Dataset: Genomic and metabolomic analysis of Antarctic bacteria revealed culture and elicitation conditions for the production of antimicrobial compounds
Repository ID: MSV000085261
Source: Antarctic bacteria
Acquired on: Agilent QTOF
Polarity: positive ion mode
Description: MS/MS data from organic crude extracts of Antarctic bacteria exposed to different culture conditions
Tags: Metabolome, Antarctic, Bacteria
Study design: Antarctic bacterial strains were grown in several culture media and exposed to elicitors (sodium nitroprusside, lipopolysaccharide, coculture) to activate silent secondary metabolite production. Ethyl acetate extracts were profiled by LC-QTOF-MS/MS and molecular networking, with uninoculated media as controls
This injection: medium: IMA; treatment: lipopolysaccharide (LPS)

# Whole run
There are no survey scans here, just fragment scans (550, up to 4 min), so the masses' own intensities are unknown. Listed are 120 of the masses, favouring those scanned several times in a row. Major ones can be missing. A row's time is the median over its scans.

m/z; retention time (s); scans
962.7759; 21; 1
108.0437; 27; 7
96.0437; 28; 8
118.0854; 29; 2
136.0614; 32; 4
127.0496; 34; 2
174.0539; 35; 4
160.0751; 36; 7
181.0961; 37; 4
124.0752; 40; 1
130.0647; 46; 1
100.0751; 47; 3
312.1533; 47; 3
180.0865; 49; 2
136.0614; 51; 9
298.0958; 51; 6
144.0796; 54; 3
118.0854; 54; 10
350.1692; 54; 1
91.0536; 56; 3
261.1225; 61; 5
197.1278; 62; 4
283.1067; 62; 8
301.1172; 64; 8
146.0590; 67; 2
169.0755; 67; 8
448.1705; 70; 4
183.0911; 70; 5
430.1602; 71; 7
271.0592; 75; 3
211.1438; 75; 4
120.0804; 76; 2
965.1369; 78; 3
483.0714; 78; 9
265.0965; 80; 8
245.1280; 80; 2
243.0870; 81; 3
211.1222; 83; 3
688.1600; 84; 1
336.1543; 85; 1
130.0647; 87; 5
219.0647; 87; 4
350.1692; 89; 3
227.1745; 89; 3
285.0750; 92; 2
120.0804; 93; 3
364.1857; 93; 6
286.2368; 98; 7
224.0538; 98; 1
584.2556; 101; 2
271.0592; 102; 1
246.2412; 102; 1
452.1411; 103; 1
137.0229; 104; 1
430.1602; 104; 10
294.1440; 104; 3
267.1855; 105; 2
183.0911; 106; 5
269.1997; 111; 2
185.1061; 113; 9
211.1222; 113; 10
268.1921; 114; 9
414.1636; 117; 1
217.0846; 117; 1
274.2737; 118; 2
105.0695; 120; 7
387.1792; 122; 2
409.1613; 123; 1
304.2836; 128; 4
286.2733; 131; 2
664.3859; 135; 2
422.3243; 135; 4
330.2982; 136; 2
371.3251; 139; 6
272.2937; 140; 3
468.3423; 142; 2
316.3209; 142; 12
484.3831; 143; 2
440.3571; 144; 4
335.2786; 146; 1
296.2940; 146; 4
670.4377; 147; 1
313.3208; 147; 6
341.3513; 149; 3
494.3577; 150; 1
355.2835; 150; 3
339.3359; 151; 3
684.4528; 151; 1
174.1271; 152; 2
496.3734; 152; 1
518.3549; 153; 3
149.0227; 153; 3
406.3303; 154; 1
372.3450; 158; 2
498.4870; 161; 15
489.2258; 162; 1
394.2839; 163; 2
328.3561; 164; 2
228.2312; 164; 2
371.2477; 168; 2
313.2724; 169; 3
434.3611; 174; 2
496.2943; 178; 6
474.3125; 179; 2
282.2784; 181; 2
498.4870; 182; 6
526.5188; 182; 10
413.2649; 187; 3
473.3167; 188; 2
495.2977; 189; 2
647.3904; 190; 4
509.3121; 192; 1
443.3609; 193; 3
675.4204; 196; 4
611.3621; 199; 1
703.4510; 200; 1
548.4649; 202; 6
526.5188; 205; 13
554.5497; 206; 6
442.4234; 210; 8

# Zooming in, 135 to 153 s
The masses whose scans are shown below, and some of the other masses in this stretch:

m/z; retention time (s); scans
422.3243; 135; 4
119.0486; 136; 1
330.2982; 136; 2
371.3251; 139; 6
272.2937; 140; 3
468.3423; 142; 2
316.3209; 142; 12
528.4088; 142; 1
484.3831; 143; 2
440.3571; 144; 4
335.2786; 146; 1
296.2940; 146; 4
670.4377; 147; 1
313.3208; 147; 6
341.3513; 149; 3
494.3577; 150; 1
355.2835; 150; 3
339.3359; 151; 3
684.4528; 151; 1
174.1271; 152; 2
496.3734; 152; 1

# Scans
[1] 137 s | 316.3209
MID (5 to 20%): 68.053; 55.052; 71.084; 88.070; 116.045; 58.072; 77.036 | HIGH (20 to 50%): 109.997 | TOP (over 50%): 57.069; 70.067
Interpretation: A weak lead: FA 19:0, C19H38O2, [M+NH4]+. A better scan would help confirm this.
Assigned peaks:
55.052 C4H7+
57.069 C4H9+
71.084 C5H11+

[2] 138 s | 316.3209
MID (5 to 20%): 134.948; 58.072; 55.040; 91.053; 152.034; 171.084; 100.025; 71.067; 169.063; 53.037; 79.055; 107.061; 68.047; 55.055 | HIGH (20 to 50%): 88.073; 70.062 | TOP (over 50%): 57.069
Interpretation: [M+NH4]+ of C19H38O2; a weak lead is FA 19:0, CCCCCCCCCCCCCCCCCCC(=O)O or something close to it. Some main peaks are unassigned, so the spectrum may be mixed.

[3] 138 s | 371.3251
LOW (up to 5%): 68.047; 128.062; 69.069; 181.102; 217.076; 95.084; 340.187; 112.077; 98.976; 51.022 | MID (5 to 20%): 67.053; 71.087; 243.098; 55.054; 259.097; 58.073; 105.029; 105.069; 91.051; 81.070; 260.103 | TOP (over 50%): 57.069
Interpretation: Ion formula C21H43N2O3+; adduct and structure open.
Assigned peaks:
55.054 C4H7+
57.069 C4H9+
67.053 C5H7+
71.087 C5H11+
81.070 C6H9+
91.051 C2H7N2O2+
105.029 C2H5N2O3+
105.069 C8H9+

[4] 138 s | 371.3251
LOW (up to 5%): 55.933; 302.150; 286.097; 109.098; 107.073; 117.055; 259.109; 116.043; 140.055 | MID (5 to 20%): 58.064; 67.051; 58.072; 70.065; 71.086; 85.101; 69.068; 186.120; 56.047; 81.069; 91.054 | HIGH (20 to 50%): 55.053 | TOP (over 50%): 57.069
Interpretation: Ion formula C21H43N2O3+; adduct and structure open.
Assigned peaks:
55.053 C4H7+
57.069 C4H9+
58.064 C3H8N+
69.068 C5H9+
70.065 C4H8N+
71.086 C5H11+
81.069 C6H9+
85.101 C6H13+
91.054 C7H7+

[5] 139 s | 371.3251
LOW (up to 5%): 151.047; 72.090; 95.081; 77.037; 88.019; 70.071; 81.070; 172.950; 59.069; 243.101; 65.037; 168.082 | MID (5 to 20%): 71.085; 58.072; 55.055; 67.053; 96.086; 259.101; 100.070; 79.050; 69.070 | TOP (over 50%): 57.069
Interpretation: Ion formula C21H43N2O3+; adduct and structure open.
Assigned peaks:
55.055 C4H7+
57.069 C4H9+
67.053 C5H7+
69.070 C5H9+
71.085 C5H11+
77.037 C6H5+

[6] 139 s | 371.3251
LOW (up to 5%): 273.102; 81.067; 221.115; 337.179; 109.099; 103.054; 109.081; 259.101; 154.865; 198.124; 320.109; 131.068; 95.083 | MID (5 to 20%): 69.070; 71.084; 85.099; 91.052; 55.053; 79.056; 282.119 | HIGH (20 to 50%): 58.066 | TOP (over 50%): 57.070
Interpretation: Ion formula C21H43N2O3+; adduct and structure open.
Assigned peaks:
55.053 C4H7+
57.070 C4H9+
58.066 C3H8N+
69.070 C5H9+
79.056 C6H7+
85.099 C6H13+

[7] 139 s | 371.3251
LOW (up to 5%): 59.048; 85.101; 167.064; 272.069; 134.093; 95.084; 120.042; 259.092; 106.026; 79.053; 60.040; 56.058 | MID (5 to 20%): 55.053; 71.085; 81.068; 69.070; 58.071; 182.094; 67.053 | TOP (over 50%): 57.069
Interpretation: Ion formula C21H43N2O3+; adduct and structure open.
Assigned peaks:
55.053 C4H7+
57.069 C4H9+
59.048 C3H7O+
67.053 C5H7+
69.070 C5H9+
71.085 C5H11+
81.068 C6H9+
85.101 C6H13+

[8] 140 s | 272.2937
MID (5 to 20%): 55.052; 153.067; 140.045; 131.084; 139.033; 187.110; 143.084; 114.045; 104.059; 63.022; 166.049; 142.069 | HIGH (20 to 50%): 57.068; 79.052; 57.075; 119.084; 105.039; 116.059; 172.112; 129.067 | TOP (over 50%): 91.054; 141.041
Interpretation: Ion formula probably C17H38NO+. A better scan would help confirm this. Some main peaks are unassigned, so the spectrum may be mixed.

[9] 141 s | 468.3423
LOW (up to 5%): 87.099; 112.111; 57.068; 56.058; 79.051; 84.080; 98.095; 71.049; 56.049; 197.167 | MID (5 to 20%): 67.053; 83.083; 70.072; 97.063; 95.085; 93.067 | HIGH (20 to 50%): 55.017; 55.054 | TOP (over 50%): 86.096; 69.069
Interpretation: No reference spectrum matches. Ranked ion formulas (unconfirmed): C25H46N3O5+ 0.18; C30H46NO3+ 0.16. Low-mass fragments fit 86.096 C5H12N+, 69.069 C5H9+, 55.054 C4H7+, 55.017 C3H3O+.

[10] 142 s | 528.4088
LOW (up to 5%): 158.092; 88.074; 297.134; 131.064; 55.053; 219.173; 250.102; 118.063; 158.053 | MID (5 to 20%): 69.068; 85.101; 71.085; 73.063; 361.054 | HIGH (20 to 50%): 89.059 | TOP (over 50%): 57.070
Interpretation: [M+NH4]+ of C26H54O9; a weak lead is CCCCCCCCCCOCCOCCOCCOCCOCCOCCOCCOCCO or something close to it. Likely class: Organooxygen compounds.
Assigned peaks:
57.070 C4H9+
69.068 C5H9+
71.085 C5H11+
73.063 C4H9O+
85.101 C6H13+
89.059 C4H9O2+

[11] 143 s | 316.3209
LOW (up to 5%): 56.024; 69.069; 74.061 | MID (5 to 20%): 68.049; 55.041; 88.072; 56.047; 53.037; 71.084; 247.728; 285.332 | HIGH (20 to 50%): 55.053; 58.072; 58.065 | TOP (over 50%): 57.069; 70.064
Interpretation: [M+H]+ of C19H41NO2; a weak lead is 2-[2-hydroxyethyl(pentadecyl)amino]ethanol, CCCCCCCCCCCCCCCN(CCO)CCO or something close to it. Likely class: Organonitrogen compounds.
Assigned peaks:
55.053 C4H7+
57.069 C4H9+
58.065 C3H8N+
68.049 C4H6N+
70.064 C4H8N+
71.084 C5H11+

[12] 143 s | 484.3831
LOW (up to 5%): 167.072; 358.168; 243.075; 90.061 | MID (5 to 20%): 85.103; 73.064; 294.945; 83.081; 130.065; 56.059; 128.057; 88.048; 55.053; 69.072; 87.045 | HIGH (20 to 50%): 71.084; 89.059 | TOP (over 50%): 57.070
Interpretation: Ion C24H54NO8+, likely [M+NH4]+ of C24H50O8; structure open. Likely class: Organooxygen compounds.
Assigned peaks:
55.053 C4H7+
57.070 C4H9+
71.084 C5H11+
73.064 C4H9O+
87.045 C4H7O2+
89.059 C4H9O2+
Chance of each structure for C24H50O8 [M+NH4]+:
CCCCCCCCCCOCCOCCOCCOCCOCCOCCOCCO, p=0.50
CC(C)CCCCCCCOCCOCCOCCOCCOCCOCCOCCO, p=0.05
CCCCCCCCOCCOCCOCCOCCOCCOCCOCCOCC, p=0.04
something else, p=0.41

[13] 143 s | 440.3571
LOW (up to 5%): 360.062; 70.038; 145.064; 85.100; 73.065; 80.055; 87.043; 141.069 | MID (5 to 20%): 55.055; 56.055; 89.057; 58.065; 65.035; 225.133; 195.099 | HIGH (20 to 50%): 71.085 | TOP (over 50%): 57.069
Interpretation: Ion C22H50NO7+, likely [M+NH4]+ of C22H46O7; structure open.
Assigned peaks:
55.055 C4H7+
57.069 C4H9+
71.085 C5H11+
145.064 C10H9O+
195.099 C11H15O3+
225.133 C9H21O6+
Chance of each structure for C22H46O7 [M+NH4]+:
CCCCCCCCCCOCCOCCOCCOCCOCCOCCO, p=0.50
something else, p=0.50

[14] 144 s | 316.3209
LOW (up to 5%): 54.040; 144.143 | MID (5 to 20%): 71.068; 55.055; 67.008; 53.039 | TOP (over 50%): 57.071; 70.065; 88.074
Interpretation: Ion formula C19H42NO2+; adduct and structure open. Likely class: Fatty Acyls.
Assigned peaks:
53.039 C4H5+
55.055 C4H7+
57.071 C4H9+

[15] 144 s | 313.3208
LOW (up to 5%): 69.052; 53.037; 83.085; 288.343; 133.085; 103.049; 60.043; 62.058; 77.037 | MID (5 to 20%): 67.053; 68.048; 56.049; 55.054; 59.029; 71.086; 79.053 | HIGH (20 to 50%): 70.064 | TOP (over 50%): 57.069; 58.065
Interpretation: Ion formula probably C19H41N2O+.
Assigned peaks:
55.054 C4H7+
56.049 C3H6N+
57.069 C4H9+
58.065 C3H8N+
67.053 C5H7+
68.048 C4H6N+
70.064 C4H8N+
71.086 C5H11+
79.053 C6H7+
Chance of each structure for C19H40N2O [M+H]+:
N-[(dimethylamino)methyl]hexadecanamide, CCCCCCCCCCCCCCCC(=O)NCN(C)C, p=0.07
N-[3-(dimethylamino)propyl]tetradecanamide, CCCCCCCCCCCCCC(=O)NCCCN(C)C, p=0.05
something else, p=0.88

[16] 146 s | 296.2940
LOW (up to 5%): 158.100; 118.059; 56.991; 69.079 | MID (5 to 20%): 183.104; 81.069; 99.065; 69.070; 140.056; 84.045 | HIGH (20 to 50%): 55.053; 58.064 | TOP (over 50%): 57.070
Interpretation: Ion formula C19H38NO+; adduct and structure open.
Assigned peaks:
55.053 C4H7+
57.070 C4H9+
58.064 C3H8N+
69.070 C5H9+
81.069 C6H9+
84.045 C4H6NO+

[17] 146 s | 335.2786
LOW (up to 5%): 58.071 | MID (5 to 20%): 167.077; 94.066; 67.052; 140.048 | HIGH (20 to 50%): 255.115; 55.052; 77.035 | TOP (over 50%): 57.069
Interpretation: Ion formula C18H39O5+; adduct and structure open. A better scan would help confirm this.

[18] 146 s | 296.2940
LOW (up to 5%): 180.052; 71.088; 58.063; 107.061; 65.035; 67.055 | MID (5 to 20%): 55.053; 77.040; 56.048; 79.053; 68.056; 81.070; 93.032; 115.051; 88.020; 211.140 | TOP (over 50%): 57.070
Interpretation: Ion formula C19H38NO+; adduct and structure open.
Assigned peaks:
55.053 C4H7+
56.048 C3H6N+
57.070 C4H9+
58.063 C3H8N+
77.040 C6H5+
79.053 C6H7+
81.070 C6H9+

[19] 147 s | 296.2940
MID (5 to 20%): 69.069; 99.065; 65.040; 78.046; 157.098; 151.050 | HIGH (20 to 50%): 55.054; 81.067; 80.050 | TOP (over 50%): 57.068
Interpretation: Ion formula C19H38NO+; adduct and structure open.
Assigned peaks:
55.054 C4H7+
57.068 C4H9+
65.040 C5H5+
69.069 C5H9+
80.050 C5H6N+

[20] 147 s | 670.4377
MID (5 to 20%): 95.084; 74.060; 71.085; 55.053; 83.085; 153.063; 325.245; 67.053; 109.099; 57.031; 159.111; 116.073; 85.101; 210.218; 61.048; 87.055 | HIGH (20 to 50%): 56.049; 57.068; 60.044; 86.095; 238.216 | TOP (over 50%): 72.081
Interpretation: [M+H]+ of C33H59N5O9; a weak lead is Stephensiolide I, CCCCCCCCCCCC(=O)NC1C(=O)NC(CO)C(=O)NC(CO)C(=O)NC(C(C)C)C(=O)NC(C(C)CC)C(=O)OC1C or something close to it. Likely class: Peptidomimetics.
Assigned peaks:
55.053 C4H7+
56.049 C3H6N+
60.044 C2H6NO+
67.053 C5H7+
71.085 C5H11+
72.081 C4H10N+
74.060 C3H8NO+
83.085 C6H11+
85.101 C6H13+
86.095 C5H12N+
87.055 C3H7N2O+
95.084 C7H11+
109.099 C8H13+
159.111 C7H15N2O2+
238.216 C15H28NO+
Chance of each structure for C33H59N5O9 [M+H]+:
Stephensiolide I, CCCCCCCCCCCC(=O)NC1C(=O)NC(CO)C(=O)NC(CO)C(=O)NC(C(C)C)C(=O)NC(C(C)CC)C(=O)OC1C, p=0.37
something else, p=0.63

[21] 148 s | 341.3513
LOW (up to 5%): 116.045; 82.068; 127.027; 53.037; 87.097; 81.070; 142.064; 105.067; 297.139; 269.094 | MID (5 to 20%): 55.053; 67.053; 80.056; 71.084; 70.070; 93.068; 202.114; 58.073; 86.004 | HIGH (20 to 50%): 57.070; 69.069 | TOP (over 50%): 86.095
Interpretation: Ion C21H45N2O+, likely [M+H]+ of C21H44N2O; structure open.
Assigned peaks:
53.037 C4H5+
55.053 C4H7+
57.070 C4H9+
67.053 C5H7+
69.069 C5H9+
71.084 C5H11+
86.095 C5H12N+
93.068 C7H9+

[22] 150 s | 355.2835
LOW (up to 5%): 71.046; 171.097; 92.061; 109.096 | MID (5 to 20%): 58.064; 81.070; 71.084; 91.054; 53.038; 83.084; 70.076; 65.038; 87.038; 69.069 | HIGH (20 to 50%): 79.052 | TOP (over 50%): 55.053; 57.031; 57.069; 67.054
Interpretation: Ion formula C21H39O4+; adduct and structure open.
Assigned peaks:
53.038 C4H5+
55.053 C4H7+
57.069 C4H9+
65.038 C5H5+
67.054 C5H7+
69.069 C5H9+
71.084 C5H11+
81.070 C6H9+
83.084 C6H11+
91.054 C7H7+

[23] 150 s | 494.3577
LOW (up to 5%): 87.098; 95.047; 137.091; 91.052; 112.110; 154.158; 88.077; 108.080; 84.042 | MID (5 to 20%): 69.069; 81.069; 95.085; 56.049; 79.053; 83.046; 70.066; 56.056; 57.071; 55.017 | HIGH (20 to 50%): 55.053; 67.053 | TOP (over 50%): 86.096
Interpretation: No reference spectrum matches. Ranked ion formulas (unconfirmed): C27H48N3O5+ 0.13. Low-mass fragments fit 86.096 C5H12N+, 70.066 C4H8N+, 69.069 C5H9+, 57.071 C4H9+, 56.049 C3H6N+, 55.053 C4H7+, 55.017 C3H3O+.

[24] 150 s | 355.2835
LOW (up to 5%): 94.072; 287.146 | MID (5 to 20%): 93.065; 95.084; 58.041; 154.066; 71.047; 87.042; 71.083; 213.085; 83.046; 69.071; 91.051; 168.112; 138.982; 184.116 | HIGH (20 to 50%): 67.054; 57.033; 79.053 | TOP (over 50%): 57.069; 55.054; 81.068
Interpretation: Ion formula C21H39O4+; adduct and structure open.
Assigned peaks:
55.054 C4H7+
57.033 C3H5O+
57.069 C4H9+
67.054 C5H7+
69.071 C5H9+
79.053 C6H7+
81.068 C6H9+
95.084 C7H11+

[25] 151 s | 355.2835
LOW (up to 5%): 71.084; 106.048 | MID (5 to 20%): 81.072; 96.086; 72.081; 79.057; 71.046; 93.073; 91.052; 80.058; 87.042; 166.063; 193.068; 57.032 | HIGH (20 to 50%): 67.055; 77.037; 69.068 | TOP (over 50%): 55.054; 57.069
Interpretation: Ion formula C21H39O4+; adduct and structure open.
Assigned peaks:
55.054 C4H7+
57.032 C3H5O+
57.069 C4H9+
67.055 C5H7+
77.037 C6H5+
91.052 C7H7+

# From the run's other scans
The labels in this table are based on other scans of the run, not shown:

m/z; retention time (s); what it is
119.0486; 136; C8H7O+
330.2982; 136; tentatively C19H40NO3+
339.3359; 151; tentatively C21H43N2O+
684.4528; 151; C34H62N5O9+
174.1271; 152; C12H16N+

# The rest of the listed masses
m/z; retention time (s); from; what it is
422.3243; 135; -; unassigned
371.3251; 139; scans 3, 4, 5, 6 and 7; C21H43N2O3+
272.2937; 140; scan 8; tentatively C17H38NO+ (the spectrum may be mixed)
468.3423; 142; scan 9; unassigned
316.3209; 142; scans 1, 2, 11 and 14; tentatively FA 19:0, C19H38O2 [M+NH4]+
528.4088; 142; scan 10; tentatively CCCCCCCCCCOCCOCCOCCOCCOCCOCCOCCOCCO or an isomer, C26H54O9 [M+NH4]+, usually a lab contaminant
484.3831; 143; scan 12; probably C24H50O8 [M+NH4]+
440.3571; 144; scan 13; probably C22H46O7 [M+NH4]+
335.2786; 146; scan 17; probably C18H39O5+
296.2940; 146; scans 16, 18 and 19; C19H38NO+
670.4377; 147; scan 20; tentatively Stephensiolide I or an isomer, C33H59N5O9 [M+H]+
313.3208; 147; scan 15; tentatively C19H41N2O+
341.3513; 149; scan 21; probably C21H44N2O [M+H]+
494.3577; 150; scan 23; unassigned
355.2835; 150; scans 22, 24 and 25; C21H39O4+
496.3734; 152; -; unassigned